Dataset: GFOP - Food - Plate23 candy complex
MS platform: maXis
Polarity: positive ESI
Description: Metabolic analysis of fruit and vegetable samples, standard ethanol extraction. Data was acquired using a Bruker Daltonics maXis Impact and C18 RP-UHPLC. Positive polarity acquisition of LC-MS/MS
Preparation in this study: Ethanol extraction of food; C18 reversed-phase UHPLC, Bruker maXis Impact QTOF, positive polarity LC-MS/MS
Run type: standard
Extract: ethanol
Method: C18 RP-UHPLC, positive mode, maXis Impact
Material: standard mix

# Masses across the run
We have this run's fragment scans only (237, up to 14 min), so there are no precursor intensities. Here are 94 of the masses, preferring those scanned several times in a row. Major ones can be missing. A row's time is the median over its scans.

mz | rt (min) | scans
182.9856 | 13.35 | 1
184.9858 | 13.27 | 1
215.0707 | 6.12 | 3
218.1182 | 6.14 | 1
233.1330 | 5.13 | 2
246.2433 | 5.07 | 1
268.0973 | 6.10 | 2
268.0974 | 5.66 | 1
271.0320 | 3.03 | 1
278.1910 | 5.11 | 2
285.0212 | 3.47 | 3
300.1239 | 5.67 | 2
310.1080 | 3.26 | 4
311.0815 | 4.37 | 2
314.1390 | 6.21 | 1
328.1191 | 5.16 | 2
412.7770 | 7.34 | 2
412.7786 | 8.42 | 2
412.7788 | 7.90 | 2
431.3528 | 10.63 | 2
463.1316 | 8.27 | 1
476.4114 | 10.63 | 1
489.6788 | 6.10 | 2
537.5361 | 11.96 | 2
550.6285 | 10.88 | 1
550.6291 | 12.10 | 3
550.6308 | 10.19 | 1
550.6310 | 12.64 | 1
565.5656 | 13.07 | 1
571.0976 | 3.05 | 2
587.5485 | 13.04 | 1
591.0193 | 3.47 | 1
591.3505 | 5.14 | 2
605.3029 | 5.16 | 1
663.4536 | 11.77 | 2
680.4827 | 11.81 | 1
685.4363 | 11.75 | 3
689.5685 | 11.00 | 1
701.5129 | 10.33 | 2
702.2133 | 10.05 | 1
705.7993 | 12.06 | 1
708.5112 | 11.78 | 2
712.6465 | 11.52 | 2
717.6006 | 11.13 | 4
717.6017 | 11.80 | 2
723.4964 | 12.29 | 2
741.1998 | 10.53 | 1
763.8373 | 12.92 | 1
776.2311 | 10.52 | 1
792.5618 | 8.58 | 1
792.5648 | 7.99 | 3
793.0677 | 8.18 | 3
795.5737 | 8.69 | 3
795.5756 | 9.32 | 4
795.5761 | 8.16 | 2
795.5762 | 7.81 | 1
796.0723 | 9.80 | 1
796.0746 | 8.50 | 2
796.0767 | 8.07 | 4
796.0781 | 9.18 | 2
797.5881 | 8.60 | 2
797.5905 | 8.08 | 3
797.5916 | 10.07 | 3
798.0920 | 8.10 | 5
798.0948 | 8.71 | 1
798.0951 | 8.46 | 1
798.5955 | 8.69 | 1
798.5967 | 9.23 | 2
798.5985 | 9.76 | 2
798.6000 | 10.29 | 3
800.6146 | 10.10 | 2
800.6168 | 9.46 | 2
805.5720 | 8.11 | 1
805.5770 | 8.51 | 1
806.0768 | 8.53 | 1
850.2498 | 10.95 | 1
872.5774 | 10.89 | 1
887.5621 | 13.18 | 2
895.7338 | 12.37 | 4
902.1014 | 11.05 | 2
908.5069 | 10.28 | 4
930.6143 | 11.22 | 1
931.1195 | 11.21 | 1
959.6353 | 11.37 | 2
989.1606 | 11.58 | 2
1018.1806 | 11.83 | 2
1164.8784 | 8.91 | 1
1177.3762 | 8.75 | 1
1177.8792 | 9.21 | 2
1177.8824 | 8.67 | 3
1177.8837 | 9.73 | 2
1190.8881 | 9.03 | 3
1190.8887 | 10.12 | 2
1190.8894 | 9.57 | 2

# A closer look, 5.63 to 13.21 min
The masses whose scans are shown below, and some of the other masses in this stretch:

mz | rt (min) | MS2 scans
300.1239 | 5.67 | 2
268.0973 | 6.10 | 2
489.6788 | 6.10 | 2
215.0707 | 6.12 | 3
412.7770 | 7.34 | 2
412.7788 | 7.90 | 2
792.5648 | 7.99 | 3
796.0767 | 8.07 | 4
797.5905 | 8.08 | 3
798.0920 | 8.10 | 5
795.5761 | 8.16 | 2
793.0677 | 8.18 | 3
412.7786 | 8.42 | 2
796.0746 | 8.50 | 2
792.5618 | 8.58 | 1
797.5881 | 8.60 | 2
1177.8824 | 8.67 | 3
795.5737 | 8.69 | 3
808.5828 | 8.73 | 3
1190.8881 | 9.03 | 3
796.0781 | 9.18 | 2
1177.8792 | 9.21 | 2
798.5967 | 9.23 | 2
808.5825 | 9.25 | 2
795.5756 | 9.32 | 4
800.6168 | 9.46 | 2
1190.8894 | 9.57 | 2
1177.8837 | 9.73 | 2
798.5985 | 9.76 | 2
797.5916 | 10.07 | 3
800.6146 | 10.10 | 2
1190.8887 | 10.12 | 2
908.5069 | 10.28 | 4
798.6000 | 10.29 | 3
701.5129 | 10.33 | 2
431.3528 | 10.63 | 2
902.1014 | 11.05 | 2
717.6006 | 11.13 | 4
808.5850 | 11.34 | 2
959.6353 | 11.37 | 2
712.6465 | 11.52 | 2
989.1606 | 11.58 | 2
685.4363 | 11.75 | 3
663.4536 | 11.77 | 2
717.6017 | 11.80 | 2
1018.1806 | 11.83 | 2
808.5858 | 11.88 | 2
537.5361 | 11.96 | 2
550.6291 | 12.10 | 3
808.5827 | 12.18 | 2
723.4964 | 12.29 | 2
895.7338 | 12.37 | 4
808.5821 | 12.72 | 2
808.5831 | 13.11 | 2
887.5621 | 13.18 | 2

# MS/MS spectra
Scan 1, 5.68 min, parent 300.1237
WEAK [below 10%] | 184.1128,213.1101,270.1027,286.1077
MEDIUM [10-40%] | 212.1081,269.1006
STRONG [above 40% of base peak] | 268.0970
Ion C17H18NO4+, likely [M+H]+ of C17H17NO4; structure open. Confidence 1.00. Class: Coumarins and derivatives.
Fragment ions: 286.1077 C16H16NO4+ loss of CH2 | 268.0970 C16H14NO3+ loss of CH4O
Structure candidates for C17H17NO4 [M+H]+, most likely first: COC(=O)c1cc2cc3c4c(c2oc1=O)CCCN4CCC3 (in silico): 0.20 | none of these: 0.80

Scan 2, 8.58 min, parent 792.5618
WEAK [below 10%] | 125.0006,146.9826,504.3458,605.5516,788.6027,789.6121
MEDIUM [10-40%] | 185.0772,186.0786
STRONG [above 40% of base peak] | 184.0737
Best ion formula, uncertain: C45H79NO8P+.

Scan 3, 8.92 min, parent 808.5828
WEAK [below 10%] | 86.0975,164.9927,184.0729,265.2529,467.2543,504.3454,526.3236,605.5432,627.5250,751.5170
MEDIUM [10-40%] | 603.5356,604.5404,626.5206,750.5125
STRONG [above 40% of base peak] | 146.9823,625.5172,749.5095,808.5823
The ion is C44H84NNaO8P+. Confidence 0.95.
Fragment ions: 808.5823 C44H84NNaO8P+ precursor | 749.5095 C41H75NaO8P+ loss of C3H9N | 467.2543 C23H41NaO6P+ | 265.2529 C18H33O+ | 164.9927 C2H7NaO5P+

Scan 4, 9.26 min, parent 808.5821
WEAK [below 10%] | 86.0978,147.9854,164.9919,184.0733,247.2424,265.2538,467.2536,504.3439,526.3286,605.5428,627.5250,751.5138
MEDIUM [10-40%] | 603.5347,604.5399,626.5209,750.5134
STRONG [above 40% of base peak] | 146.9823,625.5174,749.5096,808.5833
The ion is C44H84NNaO8P+. Confidence 0.95. Class: Glycerophospholipids.
Fragment ions: 808.5833 C44H84NNaO8P+ precursor | 749.5096 C41H75NaO8P+ loss of C3H9N | 603.5347 C39H71O4+ | 467.2536 C23H41NaO6P+ | 164.9919 C2H7NaO5P+

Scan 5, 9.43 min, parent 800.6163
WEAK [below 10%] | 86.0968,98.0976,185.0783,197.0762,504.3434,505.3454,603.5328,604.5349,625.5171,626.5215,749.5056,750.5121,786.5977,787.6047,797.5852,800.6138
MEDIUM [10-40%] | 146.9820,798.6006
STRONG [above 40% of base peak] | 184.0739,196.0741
Ion C45H87NO8P+, likely [M+H]+ of C45H86NO8P; structure open. Confidence 0.94. Class: Glycerophospholipids.
Fragment ions: 800.6138 C45H87NO8P+ precursor | 786.5977 C44H85NO8P+ loss of CH2 | 626.5215 C37H73NO4P+ loss of C8H14O4 | 603.5328 C39H71O4+ loss of C6H16NO4P | 504.3434 C26H51NO6P+ | 196.0741 C13H10NO+

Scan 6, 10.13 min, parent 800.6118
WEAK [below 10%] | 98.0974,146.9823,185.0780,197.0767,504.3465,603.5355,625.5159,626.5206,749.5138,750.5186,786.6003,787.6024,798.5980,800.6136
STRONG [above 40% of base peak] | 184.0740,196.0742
Ion C45H87NO8P+, likely [M+H]+ of C45H86NO8P; structure open. Confidence 0.95. Class: Glycerophospholipids.
Fragment ions: 800.6136 C45H87NO8P+ precursor | 786.6003 C44H85NO8P+ loss of CH2 | 625.5159 C34H74O7P+ loss of C11H13NO | 504.3465 C26H51NO6P+ | 196.0742 C13H10NO+

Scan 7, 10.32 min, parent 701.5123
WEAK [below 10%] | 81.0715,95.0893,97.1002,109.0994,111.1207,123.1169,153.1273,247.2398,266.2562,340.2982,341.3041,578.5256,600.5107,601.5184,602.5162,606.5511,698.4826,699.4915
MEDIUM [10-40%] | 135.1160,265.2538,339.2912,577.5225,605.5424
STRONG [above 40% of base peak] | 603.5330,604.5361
Ion C39H74O8P+, likely [M+H]+ of C39H73O8P; structure open. Confidence 0.97. Class: Glycerophospholipids.
Fragment ions: 603.5330 C39H71O4+ loss of H3PO4 | 601.5184 C39H69O4+ | 341.3041 C21H41O3+ | 153.1273 C10H17O+ | 135.1160 C10H15+ | 123.1169 C9H15+ | 97.1002 C7H13+

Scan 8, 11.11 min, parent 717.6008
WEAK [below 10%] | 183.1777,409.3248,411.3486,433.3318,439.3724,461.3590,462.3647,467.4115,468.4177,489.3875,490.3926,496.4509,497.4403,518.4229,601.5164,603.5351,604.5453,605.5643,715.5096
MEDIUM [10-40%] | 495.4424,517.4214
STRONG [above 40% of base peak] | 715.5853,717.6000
The ion is C43H82NaO6+.

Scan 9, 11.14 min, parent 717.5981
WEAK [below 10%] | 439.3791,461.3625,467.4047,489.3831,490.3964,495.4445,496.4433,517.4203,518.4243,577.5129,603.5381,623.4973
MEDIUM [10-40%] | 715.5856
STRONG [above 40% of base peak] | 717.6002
The ion is C43H82NaO6+.

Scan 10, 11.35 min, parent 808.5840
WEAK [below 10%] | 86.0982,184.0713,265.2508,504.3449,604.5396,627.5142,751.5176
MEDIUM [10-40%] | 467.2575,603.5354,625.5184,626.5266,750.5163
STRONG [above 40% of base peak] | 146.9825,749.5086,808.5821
Ion C44H84NNaO8P+, likely [M+Na]+ of C44H84NO8P; structure open. Confidence 0.71. Class: Glycerophospholipids.
Fragment ions: 808.5821 C44H84NNaO8P+ precursor | 750.5163 C41H76NaO8P+• | 749.5086 C41H75NaO8P+ loss of C3H9N | 504.3449 C26H51NO6P+

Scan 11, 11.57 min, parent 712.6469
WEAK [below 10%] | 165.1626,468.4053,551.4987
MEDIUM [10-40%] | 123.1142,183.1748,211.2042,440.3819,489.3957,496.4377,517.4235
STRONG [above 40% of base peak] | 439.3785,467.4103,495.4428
Lipid: TG 40:0 (C43H82O6, [M+NH4]+).
Fragment ions: 551.4987 C35H67O4+ loss of C8H19NO2 | 496.4377 C30H58NO4+ | 468.4053 C28H54NO4+ | 467.4103 C29H55O4+ | 439.3785 C27H51O4+ | 211.2042 C14H27O+ | 183.1748 C12H23O+ | 165.1626 C12H21+

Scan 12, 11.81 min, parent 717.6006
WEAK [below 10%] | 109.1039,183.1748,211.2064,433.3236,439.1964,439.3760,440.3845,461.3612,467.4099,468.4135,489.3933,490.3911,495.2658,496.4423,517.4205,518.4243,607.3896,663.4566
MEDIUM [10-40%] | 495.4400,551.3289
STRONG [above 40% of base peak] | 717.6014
Ion C43H82NaO6+, likely [M+Na]+ of C43H82O6; structure open. Confidence 0.88. Class: Glycerolipids.
Fragment ions: 717.6014 C43H82NaO6+ precursor | 517.4205 C31H58NaO4+ | 489.3933 C29H54NaO4+ | 467.4099 C29H55O4+ | 461.3612 C27H50NaO4+ | 211.2064 C14H27O+ | 183.1748 C12H23O+

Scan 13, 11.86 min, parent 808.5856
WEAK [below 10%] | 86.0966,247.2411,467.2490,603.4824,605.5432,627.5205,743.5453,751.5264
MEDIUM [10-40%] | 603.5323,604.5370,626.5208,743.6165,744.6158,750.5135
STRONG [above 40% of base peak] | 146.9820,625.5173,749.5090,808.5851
The ion is C44H84NNaO8P+. Confidence 0.95. Class: Glycerophospholipids.
Fragment ions: 808.5851 C44H84NNaO8P+ precursor | 751.5264 C41H77NaO8P+ loss of C3H7N | 749.5090 C41H75NaO8P+ loss of C3H9N | 467.2490 C23H41NaO6P+ | 247.2411 C18H31+ | 86.0966 C5H12N+

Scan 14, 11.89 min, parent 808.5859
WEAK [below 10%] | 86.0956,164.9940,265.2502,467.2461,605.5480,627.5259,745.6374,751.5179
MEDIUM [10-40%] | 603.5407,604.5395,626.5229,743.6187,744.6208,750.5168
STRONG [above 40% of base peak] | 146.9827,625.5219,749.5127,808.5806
The ion is C44H84NNaO8P+.

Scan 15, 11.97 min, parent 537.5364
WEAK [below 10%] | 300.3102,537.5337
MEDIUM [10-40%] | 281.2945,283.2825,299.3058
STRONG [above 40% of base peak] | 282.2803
The ion is C34H69N2O2+. This scan alone may not settle the call.

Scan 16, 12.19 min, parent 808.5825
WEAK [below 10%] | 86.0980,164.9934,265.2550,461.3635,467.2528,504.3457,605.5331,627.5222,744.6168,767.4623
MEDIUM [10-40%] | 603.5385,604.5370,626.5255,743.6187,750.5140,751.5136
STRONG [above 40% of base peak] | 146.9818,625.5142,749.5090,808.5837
Ion C44H84NNaO8P+, likely [M+Na]+ of C44H84NO8P; structure open. Confidence 0.71. Class: Glycerophospholipids.
Fragment ions: 808.5837 C44H84NNaO8P+ precursor | 749.5090 C41H75NaO8P+ loss of C3H9N | 467.2528 C23H41NaO6P+

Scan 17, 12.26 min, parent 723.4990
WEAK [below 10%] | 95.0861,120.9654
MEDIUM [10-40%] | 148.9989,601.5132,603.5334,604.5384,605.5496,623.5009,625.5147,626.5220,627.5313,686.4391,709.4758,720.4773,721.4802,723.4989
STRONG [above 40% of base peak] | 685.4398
Best ion formula, uncertain: C39H73NaO8P+. This scan alone may not settle the call.

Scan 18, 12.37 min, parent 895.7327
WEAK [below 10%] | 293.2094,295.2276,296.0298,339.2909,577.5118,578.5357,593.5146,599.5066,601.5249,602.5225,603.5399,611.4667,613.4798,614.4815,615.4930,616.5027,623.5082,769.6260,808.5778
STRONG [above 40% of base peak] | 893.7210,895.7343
The ion is C55H100NaO7+.

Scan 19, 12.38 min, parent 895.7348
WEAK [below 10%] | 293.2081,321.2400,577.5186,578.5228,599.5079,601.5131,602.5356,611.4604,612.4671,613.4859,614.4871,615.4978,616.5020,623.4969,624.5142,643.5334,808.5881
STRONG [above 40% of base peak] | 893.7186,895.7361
The ion is C55H100NaO7+.

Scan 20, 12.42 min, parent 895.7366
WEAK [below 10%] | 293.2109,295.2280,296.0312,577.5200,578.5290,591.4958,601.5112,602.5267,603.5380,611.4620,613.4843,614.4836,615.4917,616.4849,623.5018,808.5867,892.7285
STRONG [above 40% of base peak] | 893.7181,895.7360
The ion is C55H100NaO7+.

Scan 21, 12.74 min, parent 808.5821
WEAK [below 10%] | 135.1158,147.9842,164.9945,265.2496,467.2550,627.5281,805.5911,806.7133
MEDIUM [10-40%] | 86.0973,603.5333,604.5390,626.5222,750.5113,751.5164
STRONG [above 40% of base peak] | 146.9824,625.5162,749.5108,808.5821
Ion C44H84NNaO8P+, likely [M+Na]+ of C44H84NO8P; structure open. Confidence 0.71. Class: Glycerophospholipids.
Fragment ions: 808.5821 C44H84NNaO8P+ precursor | 749.5108 C41H75NaO8P+ loss of C3H9N | 467.2550 C23H41NaO6P+ | 265.2496 C16H34NaO+

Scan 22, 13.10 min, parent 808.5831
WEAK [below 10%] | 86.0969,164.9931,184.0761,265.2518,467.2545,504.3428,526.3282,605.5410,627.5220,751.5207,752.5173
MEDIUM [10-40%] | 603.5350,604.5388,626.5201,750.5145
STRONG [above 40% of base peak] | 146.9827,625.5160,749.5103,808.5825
Ion C44H84NNaO8P+, likely [M+Na]+ of C44H84NO8P; structure open. Confidence 0.71. Class: Glycerophospholipids.
Fragment ions: 808.5825 C44H84NNaO8P+ precursor | 749.5103 C41H75NaO8P+ loss of C3H9N | 467.2545 C23H41NaO6P+ | 265.2518 C18H33O+ | 86.0969 C5H12N+

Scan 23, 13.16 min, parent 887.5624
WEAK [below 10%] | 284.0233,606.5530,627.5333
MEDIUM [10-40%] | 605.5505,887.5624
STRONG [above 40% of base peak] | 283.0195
Ion C45H85NaO13P+, likely [M+Na]+ of C45H85O13P; structure open. Confidence 0.98. Class: Glycerophospholipids.
Fragment ions: 887.5624 C45H85NaO13P+ precursor | 605.5505 C39H73O4+

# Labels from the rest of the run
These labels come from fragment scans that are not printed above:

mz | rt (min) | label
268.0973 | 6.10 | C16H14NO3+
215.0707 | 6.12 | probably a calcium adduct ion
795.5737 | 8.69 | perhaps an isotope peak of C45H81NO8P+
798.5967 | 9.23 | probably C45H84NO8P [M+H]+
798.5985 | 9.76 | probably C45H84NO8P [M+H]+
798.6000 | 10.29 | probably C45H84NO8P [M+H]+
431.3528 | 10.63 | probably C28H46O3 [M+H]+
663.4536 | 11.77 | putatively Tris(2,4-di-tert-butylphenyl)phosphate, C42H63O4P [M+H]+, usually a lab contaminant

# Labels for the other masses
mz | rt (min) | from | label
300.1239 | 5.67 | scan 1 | probably C17H17NO4 [M+H]+
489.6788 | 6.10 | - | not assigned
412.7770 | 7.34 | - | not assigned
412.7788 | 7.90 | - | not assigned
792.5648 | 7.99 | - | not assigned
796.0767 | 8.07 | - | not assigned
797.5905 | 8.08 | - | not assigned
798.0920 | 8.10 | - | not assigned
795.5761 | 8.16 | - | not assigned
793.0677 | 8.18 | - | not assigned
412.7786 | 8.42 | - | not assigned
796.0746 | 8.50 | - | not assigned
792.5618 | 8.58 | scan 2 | tentatively C45H79NO8P+
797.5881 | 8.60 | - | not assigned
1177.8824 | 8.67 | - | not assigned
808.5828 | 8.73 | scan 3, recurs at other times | C44H84NNaO8P+ (perhaps background, or a peak's tail)
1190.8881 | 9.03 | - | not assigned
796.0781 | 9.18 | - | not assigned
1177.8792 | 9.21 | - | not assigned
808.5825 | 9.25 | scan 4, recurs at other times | C44H84NNaO8P+ (perhaps background, or a peak's tail)
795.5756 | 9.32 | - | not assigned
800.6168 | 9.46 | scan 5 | probably C45H86NO8P [M+H]+
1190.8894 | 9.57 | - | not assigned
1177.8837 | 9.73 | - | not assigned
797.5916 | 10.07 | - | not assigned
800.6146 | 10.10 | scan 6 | probably C45H86NO8P [M+H]+
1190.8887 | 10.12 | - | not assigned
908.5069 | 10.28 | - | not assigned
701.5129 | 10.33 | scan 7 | probably C39H73O8P [M+H]+
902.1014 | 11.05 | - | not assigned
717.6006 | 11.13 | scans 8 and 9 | probably C43H82NaO6+
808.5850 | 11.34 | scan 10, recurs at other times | probably C44H84NO8P [M+Na]+ (perhaps background, or a peak's tail)
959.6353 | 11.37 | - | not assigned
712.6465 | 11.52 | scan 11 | TG 40:0, C43H82O6 [M+NH4]+
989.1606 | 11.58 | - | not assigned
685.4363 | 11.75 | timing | probably [M+Na]+ of the molecule that gives 663.4536 (putatively Tris(2,4-di-tert-butylphenyl)phosphate), usually a lab contaminant
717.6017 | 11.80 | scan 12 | probably C43H82O6 [M+Na]+
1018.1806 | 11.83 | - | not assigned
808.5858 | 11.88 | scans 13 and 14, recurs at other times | C44H84NNaO8P+ (perhaps background, or a peak's tail)
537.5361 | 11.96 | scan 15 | probably C34H69N2O2+
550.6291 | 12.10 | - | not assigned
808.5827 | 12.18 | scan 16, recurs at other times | probably C44H84NO8P [M+Na]+ (perhaps background, or a peak's tail)
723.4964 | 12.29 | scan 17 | tentatively C39H73NaO8P+
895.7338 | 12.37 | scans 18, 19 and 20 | probably C55H100NaO7+
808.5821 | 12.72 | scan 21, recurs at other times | probably C44H84NO8P [M+Na]+ (perhaps background, or a peak's tail)
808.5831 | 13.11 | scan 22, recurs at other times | probably C44H84NO8P [M+Na]+ (perhaps background, or a peak's tail)
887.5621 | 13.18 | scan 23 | probably C45H85O13P [M+Na]+

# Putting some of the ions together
- At 11.77 min, 2 masses probably come from one molecule, putatively Tris(2,4-di-tert-butylphenyl)phosphate (C42H63O4P), usually a lab contaminant: 663.4536 [M+H]+ and 685.4363 [M+Na]+.